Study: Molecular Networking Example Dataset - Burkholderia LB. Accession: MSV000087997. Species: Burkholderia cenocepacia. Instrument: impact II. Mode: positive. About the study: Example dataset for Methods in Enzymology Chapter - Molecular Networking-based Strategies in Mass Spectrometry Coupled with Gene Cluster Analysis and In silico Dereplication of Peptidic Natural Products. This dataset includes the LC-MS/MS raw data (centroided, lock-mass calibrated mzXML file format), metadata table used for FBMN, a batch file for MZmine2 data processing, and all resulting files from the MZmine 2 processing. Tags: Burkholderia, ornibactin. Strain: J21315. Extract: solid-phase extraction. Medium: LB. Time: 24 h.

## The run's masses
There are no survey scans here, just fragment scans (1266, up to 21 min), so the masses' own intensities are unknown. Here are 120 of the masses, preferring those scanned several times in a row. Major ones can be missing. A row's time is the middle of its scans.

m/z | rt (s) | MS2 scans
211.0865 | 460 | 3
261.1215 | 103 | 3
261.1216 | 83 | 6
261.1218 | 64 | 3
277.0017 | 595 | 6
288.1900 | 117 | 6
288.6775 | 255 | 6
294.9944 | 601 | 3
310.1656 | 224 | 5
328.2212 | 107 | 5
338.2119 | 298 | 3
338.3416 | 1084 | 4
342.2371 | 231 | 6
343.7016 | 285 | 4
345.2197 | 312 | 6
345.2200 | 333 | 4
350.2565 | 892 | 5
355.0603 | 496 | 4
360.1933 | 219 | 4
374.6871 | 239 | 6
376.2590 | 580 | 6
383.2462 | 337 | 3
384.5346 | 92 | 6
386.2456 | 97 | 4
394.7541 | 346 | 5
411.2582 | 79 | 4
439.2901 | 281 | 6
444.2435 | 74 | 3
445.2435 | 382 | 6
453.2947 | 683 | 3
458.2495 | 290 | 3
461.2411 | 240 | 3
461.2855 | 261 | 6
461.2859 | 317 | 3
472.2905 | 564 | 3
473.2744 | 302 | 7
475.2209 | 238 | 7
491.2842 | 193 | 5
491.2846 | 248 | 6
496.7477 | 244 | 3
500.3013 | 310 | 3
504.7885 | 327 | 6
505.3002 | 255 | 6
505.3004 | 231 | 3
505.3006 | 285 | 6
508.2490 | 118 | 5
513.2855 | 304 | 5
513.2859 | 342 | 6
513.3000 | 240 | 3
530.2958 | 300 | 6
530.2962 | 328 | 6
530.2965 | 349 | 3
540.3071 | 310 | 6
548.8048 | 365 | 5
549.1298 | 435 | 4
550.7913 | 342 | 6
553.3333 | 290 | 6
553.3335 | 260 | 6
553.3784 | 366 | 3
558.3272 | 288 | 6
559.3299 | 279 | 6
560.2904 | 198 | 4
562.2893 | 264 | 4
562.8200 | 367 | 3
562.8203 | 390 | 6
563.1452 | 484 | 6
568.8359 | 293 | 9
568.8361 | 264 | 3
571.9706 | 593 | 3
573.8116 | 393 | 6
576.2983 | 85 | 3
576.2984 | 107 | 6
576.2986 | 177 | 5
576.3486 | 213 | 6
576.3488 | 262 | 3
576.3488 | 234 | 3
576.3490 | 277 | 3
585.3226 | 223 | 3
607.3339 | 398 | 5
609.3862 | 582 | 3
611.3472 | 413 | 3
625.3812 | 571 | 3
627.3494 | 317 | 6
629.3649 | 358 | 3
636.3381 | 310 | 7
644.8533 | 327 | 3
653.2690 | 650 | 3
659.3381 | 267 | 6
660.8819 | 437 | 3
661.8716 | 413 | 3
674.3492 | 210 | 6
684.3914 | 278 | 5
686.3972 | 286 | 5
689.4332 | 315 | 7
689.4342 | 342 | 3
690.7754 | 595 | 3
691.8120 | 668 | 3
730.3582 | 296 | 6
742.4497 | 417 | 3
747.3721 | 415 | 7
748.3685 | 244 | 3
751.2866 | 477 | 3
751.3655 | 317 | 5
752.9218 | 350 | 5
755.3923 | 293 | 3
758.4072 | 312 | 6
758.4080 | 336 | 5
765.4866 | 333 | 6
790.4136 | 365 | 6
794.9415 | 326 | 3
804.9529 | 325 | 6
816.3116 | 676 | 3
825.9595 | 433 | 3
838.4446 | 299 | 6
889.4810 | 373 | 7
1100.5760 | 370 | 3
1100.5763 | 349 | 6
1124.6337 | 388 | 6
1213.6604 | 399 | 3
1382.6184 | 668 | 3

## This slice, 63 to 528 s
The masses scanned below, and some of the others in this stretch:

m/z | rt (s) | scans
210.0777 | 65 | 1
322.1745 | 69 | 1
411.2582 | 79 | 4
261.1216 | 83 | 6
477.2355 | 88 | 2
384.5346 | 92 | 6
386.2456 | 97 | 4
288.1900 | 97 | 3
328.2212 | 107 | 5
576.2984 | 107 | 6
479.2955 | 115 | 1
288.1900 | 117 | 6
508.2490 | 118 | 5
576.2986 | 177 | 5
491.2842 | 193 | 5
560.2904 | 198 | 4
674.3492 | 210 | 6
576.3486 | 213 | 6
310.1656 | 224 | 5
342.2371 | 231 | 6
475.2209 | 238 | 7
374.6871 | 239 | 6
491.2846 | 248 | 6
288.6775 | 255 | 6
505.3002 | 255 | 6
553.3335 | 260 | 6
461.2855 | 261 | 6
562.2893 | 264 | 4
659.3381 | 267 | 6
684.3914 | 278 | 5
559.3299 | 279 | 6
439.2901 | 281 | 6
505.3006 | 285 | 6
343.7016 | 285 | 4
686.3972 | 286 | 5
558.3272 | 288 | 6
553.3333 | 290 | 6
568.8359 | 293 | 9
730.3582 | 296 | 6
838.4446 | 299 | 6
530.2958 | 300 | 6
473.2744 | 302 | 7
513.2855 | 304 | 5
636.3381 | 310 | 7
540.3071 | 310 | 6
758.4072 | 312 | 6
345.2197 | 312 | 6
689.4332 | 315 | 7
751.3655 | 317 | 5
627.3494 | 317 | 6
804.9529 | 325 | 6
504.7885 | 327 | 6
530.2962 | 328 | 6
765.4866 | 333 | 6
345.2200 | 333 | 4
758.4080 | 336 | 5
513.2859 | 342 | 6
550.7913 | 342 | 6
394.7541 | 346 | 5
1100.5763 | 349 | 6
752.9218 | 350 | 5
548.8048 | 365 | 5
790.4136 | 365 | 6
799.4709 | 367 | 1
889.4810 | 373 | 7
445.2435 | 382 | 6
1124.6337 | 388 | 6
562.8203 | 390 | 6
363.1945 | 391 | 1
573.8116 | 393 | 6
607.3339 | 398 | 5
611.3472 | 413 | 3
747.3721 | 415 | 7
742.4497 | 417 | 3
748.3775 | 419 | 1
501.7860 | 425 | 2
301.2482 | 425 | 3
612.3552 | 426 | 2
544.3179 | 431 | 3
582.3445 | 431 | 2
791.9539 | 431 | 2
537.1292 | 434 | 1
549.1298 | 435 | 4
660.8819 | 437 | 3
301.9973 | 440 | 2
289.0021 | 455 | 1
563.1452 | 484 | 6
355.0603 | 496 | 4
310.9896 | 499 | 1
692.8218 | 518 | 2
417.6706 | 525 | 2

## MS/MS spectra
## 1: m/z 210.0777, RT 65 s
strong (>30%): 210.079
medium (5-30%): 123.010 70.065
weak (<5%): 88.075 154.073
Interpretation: Likely 3[N-Morpholino]propane sulfonic acid, O=S(=O)(O)CCCN1CCOCC1 (C7H15NO4S, [M+H]+). Confidence 0.77.
Possible structures for C7H15NO4S [M+H]+ (probability):
3[N-Morpholino]propane sulfonic acid, O=S(=O)(O)CCCN1CCOCC1, p=77%
not listed, p=23%

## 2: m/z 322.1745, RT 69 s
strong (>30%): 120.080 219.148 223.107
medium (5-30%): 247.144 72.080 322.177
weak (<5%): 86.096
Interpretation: Losses from the precursor: C2H5NO2 to 247.144. Likely Val-Phe-Gly, CC(C)C(N)C(=O)NC(Cc1ccccc1)C(=O)NCC(=O)O or a close isomer (C16H23N3O4, [M+H]+). Confidence 0.77.

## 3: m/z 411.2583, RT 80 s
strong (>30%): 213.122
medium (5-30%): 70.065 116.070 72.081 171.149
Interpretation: Likely CC(C)C(N)C(=O)NC(C(=O)N1CCCC1C(=O)N1CCCC1C(=O)O)C(C)C or a close isomer (C20H34N4O5, [M+H]+). Confidence 0.76. Class: Polypeptides.

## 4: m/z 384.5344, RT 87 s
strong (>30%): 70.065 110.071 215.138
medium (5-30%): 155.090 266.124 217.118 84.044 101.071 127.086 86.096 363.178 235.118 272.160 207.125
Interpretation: By mass alone: 101.071 C4H9N2O+, 86.096 C5H12N+, 70.065 C4H8N+. Commonly read as 70.065 (proline immonium), though other structures fit.

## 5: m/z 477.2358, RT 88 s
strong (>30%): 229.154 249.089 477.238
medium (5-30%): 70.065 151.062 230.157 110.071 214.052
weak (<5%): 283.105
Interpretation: C20H37N4O7S+; most likely C20H36N4O7S as [M+H]+. No structure assigned. Confidence 0.77.

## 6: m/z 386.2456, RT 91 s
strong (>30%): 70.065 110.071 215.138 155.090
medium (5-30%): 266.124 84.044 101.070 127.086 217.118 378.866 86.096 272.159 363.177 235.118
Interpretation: Tentative composition C18H33N4O5+. The selected precursor is its M+1 isotope peak. Confidence 0.52.

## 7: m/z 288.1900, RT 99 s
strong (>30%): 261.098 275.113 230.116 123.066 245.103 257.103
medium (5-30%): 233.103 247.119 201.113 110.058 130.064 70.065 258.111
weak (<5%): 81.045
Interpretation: Fragments: 230.116 C9H16N3O4+, 201.113 C10H17O4+, 123.066 C4H11O4+. Tentative composition C13H26N3O4+. Some main peaks are unassigned, so the spectrum may be mixed.

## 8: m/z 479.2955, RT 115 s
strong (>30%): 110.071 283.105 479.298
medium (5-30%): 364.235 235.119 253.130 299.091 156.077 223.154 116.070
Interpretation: C23H39N6O5+; most likely C23H38N6O5 as [M+H]+. No structure assigned. A better scan would help confirm this. Confidence 0.90.

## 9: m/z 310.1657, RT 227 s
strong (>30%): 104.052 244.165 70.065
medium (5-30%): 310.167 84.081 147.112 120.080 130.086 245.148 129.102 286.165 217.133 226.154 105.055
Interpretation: Tentative composition C16H24NO5+. May be an in-source fragment.

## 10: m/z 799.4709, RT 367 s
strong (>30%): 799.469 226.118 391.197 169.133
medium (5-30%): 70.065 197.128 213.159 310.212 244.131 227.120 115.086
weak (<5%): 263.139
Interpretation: Tentative composition C40H63N8O9+. Confidence 0.78.

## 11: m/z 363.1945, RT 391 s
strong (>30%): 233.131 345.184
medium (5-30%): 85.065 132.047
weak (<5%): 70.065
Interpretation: Losses from the precursor: H2O to 345.184. Formula candidates: C16H31N2O5S+, score 0.45.

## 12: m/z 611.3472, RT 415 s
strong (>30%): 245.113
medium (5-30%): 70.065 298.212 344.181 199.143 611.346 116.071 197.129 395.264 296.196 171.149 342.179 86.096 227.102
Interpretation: By mass alone: 116.071 C5H10NO2+, 86.096 C5H12N+, 70.065 C4H8N+. Commonly read as 70.065 (proline immonium), though other structures fit.

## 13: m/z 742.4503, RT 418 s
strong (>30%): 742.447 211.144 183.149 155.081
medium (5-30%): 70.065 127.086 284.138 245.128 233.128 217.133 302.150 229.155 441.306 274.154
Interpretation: C38H60N7O8+; most likely C38H59N7O8 as [M+H]+. No structure assigned. Confidence 0.95.
Possible structures for C38H59N7O8 [M+H]+ (probability):
CCC(C)C(NC(=O)C(NC(=O)C1CCCN1C(=O)C(Cc1ccccc1)NC(=O)C1CCCN1C(=O)CN)C(C)CC)C(=O)NC(C(=O)O)C(C)C, p=27%
CCC(C)C(NC(=O)C1CCCN1C(=O)C(Cc1ccccc1)NC(=O)C1CCCN1C(=O)CN)C(=O)NC(CC(C)C)C(=O)NC(C(=O)O)C(C)C, p=23%
not listed, p=50%

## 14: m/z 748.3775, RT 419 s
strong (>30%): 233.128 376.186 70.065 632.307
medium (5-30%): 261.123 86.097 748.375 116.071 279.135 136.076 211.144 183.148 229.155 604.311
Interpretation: Tentative composition C39H51N6O9+. The selected precursor is its M+1 isotope peak. Confidence 0.68.

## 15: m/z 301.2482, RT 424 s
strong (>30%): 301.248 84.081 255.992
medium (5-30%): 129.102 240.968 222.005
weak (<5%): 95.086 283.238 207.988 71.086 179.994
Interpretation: C16H33N2O3+; most likely C16H32N2O3 as [M+H]+. No structure assigned. A better scan would help confirm this. Confidence 0.90.
Possible structures for C16H32N2O3 [M+H]+ (probability):
Lys-C10:0, CCCCCCCCCC(=O)NC(CCCCN)C(=O)O, p=19%
not listed, p=81%

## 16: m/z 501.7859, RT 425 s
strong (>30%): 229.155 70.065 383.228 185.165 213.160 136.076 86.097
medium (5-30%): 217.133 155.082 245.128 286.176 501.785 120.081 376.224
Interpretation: By mass alone: 120.081 C8H10N+, 86.097 C5H12N+, 70.065 C4H8N+. Commonly read as 120.081 (phenylalanine immonium), 86.097 (leucine or isoleucine immonium), 70.065 (proline immonium), though other structures fit.

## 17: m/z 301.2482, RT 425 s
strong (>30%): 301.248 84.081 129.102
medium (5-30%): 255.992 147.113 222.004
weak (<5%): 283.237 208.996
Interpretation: [M+H]+ of C16H32N2O3; best candidate, uncertain: Lys-C10:0, CCCCCCCCCC(=O)NC(CCCCN)C(=O)O. Confidence 0.62.
Possible structures for C16H32N2O3 [M+H]+ (probability):
Lys-C10:0, CCCCCCCCCC(=O)NC(CCCCN)C(=O)O, p=62%
not listed, p=38%

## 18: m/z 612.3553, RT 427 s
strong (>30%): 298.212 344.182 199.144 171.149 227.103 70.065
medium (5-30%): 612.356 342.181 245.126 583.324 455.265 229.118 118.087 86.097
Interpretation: By mass alone: 118.087 C5H12NO2+, 86.097 C5H12N+, 70.065 C4H8N+. Commonly read as 70.065 (proline immonium), though other structures fit.

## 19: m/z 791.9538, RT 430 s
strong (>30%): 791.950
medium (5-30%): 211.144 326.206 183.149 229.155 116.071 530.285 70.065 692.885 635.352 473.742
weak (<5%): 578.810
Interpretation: By mass alone: 116.071 C5H10NO2+, 70.065 C4H8N+. Commonly read as 70.065 (proline immonium), though other structures fit.

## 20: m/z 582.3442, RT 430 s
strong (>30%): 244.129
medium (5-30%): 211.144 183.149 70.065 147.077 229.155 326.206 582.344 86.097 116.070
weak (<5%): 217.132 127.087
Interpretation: By mass alone: 116.070 C5H10NO2+, 86.097 C5H12N+, 70.065 C4H8N+. Commonly read as 70.065 (proline immonium), though other structures fit.

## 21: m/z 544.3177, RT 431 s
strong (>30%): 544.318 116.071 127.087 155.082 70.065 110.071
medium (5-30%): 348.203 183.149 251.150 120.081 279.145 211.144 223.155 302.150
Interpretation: By mass alone: 116.071 C5H10NO2+, 70.065 C4H8N+. Commonly read as 70.065 (proline immonium), though other structures fit.

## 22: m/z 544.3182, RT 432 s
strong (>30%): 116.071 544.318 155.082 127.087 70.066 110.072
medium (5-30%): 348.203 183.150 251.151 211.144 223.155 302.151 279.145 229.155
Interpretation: By mass alone: 116.071 C5H10NO2+, 70.066 C4H8N+. Commonly read as 70.066 (proline immonium), though other structures fit.

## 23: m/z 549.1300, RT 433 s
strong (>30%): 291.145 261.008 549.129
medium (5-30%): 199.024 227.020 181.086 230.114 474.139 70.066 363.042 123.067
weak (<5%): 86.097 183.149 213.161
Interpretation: Assigned product ions: 230.114 C9H16N3O4+, 181.086 C10H13O3+, 70.066 C4H8N+. Tentative composition C24H29N4O5S3+. Confidence 0.68.

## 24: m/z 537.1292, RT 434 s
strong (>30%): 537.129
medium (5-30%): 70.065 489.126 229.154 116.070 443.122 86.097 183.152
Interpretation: Losses from the precursor: CH4S to 489.126. By mass alone: 116.070 C5H10NO2+, 86.097 C5H12N+, 70.065 C4H8N+. Commonly read as 86.097 (leucine or isoleucine immonium), 70.065 (proline immonium), though other structures fit.

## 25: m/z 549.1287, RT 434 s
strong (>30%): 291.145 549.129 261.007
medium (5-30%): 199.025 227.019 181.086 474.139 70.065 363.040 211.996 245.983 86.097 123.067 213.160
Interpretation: Tentative composition C24H29N4O5S3+. Confidence 0.68.

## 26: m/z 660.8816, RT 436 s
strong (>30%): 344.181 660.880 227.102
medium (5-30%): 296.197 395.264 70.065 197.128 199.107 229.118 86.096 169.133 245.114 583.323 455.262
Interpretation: By mass alone: 86.096 C5H12N+, 70.065 C4H8N+. Commonly read as 86.096 (leucine or isoleucine immonium), 70.065 (proline immonium), though other structures fit.

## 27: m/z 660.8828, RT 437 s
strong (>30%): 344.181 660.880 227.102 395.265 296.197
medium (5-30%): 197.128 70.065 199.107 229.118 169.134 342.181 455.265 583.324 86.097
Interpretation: By mass alone: 86.097 C5H12N+, 70.065 C4H8N+. Commonly read as 70.065 (proline immonium), though other structures fit.

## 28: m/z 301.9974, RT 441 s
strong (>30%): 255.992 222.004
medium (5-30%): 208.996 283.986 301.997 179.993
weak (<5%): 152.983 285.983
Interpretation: Losses from the precursor: H2O to 283.986, CH2O2 to 255.992. C11H12NO3S3+; most likely C11H11NO3S3 as [M+H]+. No structure assigned. A better scan would help confirm this. Confidence 0.91.

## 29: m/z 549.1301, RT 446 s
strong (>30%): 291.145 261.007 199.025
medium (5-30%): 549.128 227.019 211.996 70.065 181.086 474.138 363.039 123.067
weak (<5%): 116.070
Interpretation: Peaks explained: 181.086 C10H13O3+, 70.065 C4H8N+. Tentative composition C24H29N4O5S3+. Confidence 0.68.

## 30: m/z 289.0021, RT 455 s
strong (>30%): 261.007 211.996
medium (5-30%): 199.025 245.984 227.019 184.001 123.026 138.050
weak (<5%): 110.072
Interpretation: Losses from the precursor: CO to 261.007. Peaks explained: 261.007 C10H13O2S3+, 227.019 C10H11O2S2+, 199.025 C9H11OS2+. C11H13O3S3+; most likely C11H12O3S3 as [M+H]+. No structure assigned. Confidence 0.82.
Possible structures for C11H14O4S3 [M+H-H2O]+ (probability):
CSc1c(O)c(SC)c(SC)c(O)c1CC(=O)O, p=11%
not listed, p=89%

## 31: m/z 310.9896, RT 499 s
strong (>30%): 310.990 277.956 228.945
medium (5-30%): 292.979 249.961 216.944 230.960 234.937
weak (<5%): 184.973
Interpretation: Likely inorganic or metal-containing ion. Confidence 0.80.

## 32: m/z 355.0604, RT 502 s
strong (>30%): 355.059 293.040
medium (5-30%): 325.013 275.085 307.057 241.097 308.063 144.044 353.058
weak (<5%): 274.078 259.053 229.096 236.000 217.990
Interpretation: Losses from the precursor: CH4S to 307.057. Tentative composition C15H19N2O2S3+. Confidence 0.75.

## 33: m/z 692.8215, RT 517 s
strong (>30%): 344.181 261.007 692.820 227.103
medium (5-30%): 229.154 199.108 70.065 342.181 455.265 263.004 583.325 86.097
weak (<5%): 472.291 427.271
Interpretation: By mass alone: 86.097 C5H12N+, 70.065 C4H8N+.

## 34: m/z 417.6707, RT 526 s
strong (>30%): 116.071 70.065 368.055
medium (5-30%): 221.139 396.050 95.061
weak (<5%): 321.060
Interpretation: By mass alone: 116.071 C5H10NO2+, 95.061 C5H7N2+, 70.065 C4H8N+. Commonly read as 70.065 (proline immonium), though other structures fit.

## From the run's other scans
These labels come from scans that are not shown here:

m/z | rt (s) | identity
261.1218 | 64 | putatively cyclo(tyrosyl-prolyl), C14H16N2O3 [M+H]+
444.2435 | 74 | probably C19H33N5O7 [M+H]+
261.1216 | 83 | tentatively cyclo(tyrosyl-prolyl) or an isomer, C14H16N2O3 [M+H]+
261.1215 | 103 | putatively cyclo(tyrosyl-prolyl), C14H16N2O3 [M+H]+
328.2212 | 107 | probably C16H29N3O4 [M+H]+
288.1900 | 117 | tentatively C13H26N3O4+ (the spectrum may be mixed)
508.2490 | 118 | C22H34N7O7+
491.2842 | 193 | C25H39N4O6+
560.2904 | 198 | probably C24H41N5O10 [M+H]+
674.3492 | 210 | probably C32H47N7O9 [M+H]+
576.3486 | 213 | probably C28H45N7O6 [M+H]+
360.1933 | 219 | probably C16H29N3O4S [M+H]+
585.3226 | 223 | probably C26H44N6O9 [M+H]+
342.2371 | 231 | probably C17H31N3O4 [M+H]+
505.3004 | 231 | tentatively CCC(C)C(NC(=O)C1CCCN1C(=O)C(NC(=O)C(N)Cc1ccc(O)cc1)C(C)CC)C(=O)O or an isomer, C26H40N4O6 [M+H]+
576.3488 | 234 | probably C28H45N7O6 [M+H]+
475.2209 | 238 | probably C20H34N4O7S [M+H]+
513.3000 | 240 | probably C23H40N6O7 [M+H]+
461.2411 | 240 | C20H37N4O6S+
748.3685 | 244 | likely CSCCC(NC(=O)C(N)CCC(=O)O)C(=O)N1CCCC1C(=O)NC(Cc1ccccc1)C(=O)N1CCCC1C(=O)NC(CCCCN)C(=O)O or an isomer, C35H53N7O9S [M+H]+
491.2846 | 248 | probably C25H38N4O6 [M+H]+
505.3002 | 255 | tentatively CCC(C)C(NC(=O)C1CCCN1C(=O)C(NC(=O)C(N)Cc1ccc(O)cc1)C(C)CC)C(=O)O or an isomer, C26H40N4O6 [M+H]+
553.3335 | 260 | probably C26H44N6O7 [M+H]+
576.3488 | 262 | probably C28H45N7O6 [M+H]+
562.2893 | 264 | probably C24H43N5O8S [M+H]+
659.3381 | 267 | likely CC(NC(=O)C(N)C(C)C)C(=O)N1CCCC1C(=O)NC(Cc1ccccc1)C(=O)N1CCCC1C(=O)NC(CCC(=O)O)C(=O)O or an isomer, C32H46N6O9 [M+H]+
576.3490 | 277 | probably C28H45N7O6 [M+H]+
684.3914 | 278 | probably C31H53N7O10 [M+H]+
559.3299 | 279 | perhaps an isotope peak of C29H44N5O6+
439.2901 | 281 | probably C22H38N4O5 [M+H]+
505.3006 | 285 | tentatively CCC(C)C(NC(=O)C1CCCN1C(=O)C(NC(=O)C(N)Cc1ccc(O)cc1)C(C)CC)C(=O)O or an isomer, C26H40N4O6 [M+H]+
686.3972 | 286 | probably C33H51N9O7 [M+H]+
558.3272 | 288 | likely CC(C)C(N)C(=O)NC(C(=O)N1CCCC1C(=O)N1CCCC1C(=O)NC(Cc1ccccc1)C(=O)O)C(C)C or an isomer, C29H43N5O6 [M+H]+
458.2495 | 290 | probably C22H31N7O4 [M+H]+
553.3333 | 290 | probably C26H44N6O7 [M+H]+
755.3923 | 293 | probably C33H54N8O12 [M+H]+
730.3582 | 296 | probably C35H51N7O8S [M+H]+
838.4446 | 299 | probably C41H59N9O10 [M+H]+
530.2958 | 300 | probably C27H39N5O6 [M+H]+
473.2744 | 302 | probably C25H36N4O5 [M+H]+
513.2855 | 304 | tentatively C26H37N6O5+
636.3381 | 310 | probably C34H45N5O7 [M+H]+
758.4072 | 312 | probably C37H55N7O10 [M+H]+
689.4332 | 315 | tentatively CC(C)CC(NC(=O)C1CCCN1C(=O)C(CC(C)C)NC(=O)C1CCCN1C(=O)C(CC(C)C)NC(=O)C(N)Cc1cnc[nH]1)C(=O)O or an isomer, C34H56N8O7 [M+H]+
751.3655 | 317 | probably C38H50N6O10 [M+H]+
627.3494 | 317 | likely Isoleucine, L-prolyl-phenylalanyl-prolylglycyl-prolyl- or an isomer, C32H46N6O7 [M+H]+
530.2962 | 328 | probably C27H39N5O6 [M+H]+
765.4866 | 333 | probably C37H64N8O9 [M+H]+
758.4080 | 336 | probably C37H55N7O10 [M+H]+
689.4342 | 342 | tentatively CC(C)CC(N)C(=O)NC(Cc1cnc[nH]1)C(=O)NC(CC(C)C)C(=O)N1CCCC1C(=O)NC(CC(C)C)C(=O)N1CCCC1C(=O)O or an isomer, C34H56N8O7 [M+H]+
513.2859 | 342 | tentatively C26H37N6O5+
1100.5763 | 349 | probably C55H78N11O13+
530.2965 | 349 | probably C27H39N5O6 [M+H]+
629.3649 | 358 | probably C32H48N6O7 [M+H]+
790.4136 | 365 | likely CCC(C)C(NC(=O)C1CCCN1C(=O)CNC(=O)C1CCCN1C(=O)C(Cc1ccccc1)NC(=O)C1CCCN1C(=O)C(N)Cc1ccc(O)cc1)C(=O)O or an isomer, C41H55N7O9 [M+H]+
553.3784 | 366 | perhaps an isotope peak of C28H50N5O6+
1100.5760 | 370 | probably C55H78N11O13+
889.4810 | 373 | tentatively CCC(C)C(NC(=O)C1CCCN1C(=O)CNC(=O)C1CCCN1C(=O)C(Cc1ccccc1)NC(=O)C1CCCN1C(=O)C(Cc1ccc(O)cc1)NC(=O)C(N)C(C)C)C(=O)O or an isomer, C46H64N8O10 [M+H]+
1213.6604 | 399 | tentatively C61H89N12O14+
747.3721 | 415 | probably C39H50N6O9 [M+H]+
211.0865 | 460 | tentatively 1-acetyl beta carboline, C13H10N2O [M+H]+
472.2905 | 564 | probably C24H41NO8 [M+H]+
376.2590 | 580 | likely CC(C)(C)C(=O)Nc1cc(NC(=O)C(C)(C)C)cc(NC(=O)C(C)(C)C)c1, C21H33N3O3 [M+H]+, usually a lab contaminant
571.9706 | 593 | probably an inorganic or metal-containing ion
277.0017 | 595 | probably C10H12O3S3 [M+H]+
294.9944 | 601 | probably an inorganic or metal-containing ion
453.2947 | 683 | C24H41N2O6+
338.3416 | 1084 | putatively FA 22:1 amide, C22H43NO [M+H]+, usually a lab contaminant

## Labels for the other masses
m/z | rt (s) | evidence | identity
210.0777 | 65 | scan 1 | likely 3[N-Morpholino]propane sulfonic acid, C7H15NO4S [M+H]+, usually a lab contaminant
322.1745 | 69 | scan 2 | likely Val-Phe-Gly or an isomer, C16H23N3O4 [M+H]+
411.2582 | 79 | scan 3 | likely CC(C)C(N)C(=O)NC(C(=O)N1CCCC1C(=O)N1CCCC1C(=O)O)C(C)C or an isomer, C20H34N4O5 [M+H]+
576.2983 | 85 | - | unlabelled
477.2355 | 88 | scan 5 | probably C20H36N4O7S [M+H]+
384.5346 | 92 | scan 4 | unlabelled
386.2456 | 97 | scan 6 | perhaps an isotope peak of C18H33N4O5+
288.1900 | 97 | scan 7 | tentatively C13H26N3O4+ (the spectrum may be mixed)
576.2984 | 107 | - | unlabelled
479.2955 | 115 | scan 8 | probably C23H38N6O5 [M+H]+
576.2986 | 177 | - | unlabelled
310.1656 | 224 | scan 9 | tentatively C16H24NO5+
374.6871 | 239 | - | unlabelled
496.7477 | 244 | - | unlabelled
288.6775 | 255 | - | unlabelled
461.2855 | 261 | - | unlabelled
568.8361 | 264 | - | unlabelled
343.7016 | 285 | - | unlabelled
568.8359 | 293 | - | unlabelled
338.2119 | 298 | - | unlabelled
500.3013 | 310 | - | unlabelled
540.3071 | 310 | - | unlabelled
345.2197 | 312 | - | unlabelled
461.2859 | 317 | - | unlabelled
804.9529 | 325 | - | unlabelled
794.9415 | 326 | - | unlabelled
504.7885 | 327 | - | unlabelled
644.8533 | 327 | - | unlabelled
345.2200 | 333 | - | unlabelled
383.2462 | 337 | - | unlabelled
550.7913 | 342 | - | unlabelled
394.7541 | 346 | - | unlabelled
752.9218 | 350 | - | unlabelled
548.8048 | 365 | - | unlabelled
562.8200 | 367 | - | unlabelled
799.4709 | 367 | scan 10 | tentatively C40H63N8O9+
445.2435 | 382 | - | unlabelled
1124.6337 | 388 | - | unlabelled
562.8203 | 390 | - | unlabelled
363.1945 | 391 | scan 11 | unlabelled
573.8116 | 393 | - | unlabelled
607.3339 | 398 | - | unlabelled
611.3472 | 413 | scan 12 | unlabelled
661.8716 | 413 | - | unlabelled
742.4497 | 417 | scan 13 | probably C38H59N7O8 [M+H]+
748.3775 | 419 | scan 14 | perhaps an isotope peak of C39H51N6O9+
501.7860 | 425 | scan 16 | unlabelled
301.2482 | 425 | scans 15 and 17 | tentatively Lys-C10:0, C16H32N2O3 [M+H]+
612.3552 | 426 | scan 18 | unlabelled
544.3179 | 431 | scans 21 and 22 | unlabelled
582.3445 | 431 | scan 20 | unlabelled
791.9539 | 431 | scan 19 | unlabelled
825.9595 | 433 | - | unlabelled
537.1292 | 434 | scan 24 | unlabelled
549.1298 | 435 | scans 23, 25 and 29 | tentatively C24H29N4O5S3+
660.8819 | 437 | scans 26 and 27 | unlabelled
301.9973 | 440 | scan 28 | probably C11H11NO3S3 [M+H]+
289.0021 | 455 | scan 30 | probably C11H12O3S3 [M+H]+
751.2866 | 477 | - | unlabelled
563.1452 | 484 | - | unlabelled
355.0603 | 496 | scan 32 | tentatively C15H19N2O2S3+
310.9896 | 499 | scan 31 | probably an inorganic or metal-containing ion
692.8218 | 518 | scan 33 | unlabelled
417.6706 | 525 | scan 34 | unlabelled
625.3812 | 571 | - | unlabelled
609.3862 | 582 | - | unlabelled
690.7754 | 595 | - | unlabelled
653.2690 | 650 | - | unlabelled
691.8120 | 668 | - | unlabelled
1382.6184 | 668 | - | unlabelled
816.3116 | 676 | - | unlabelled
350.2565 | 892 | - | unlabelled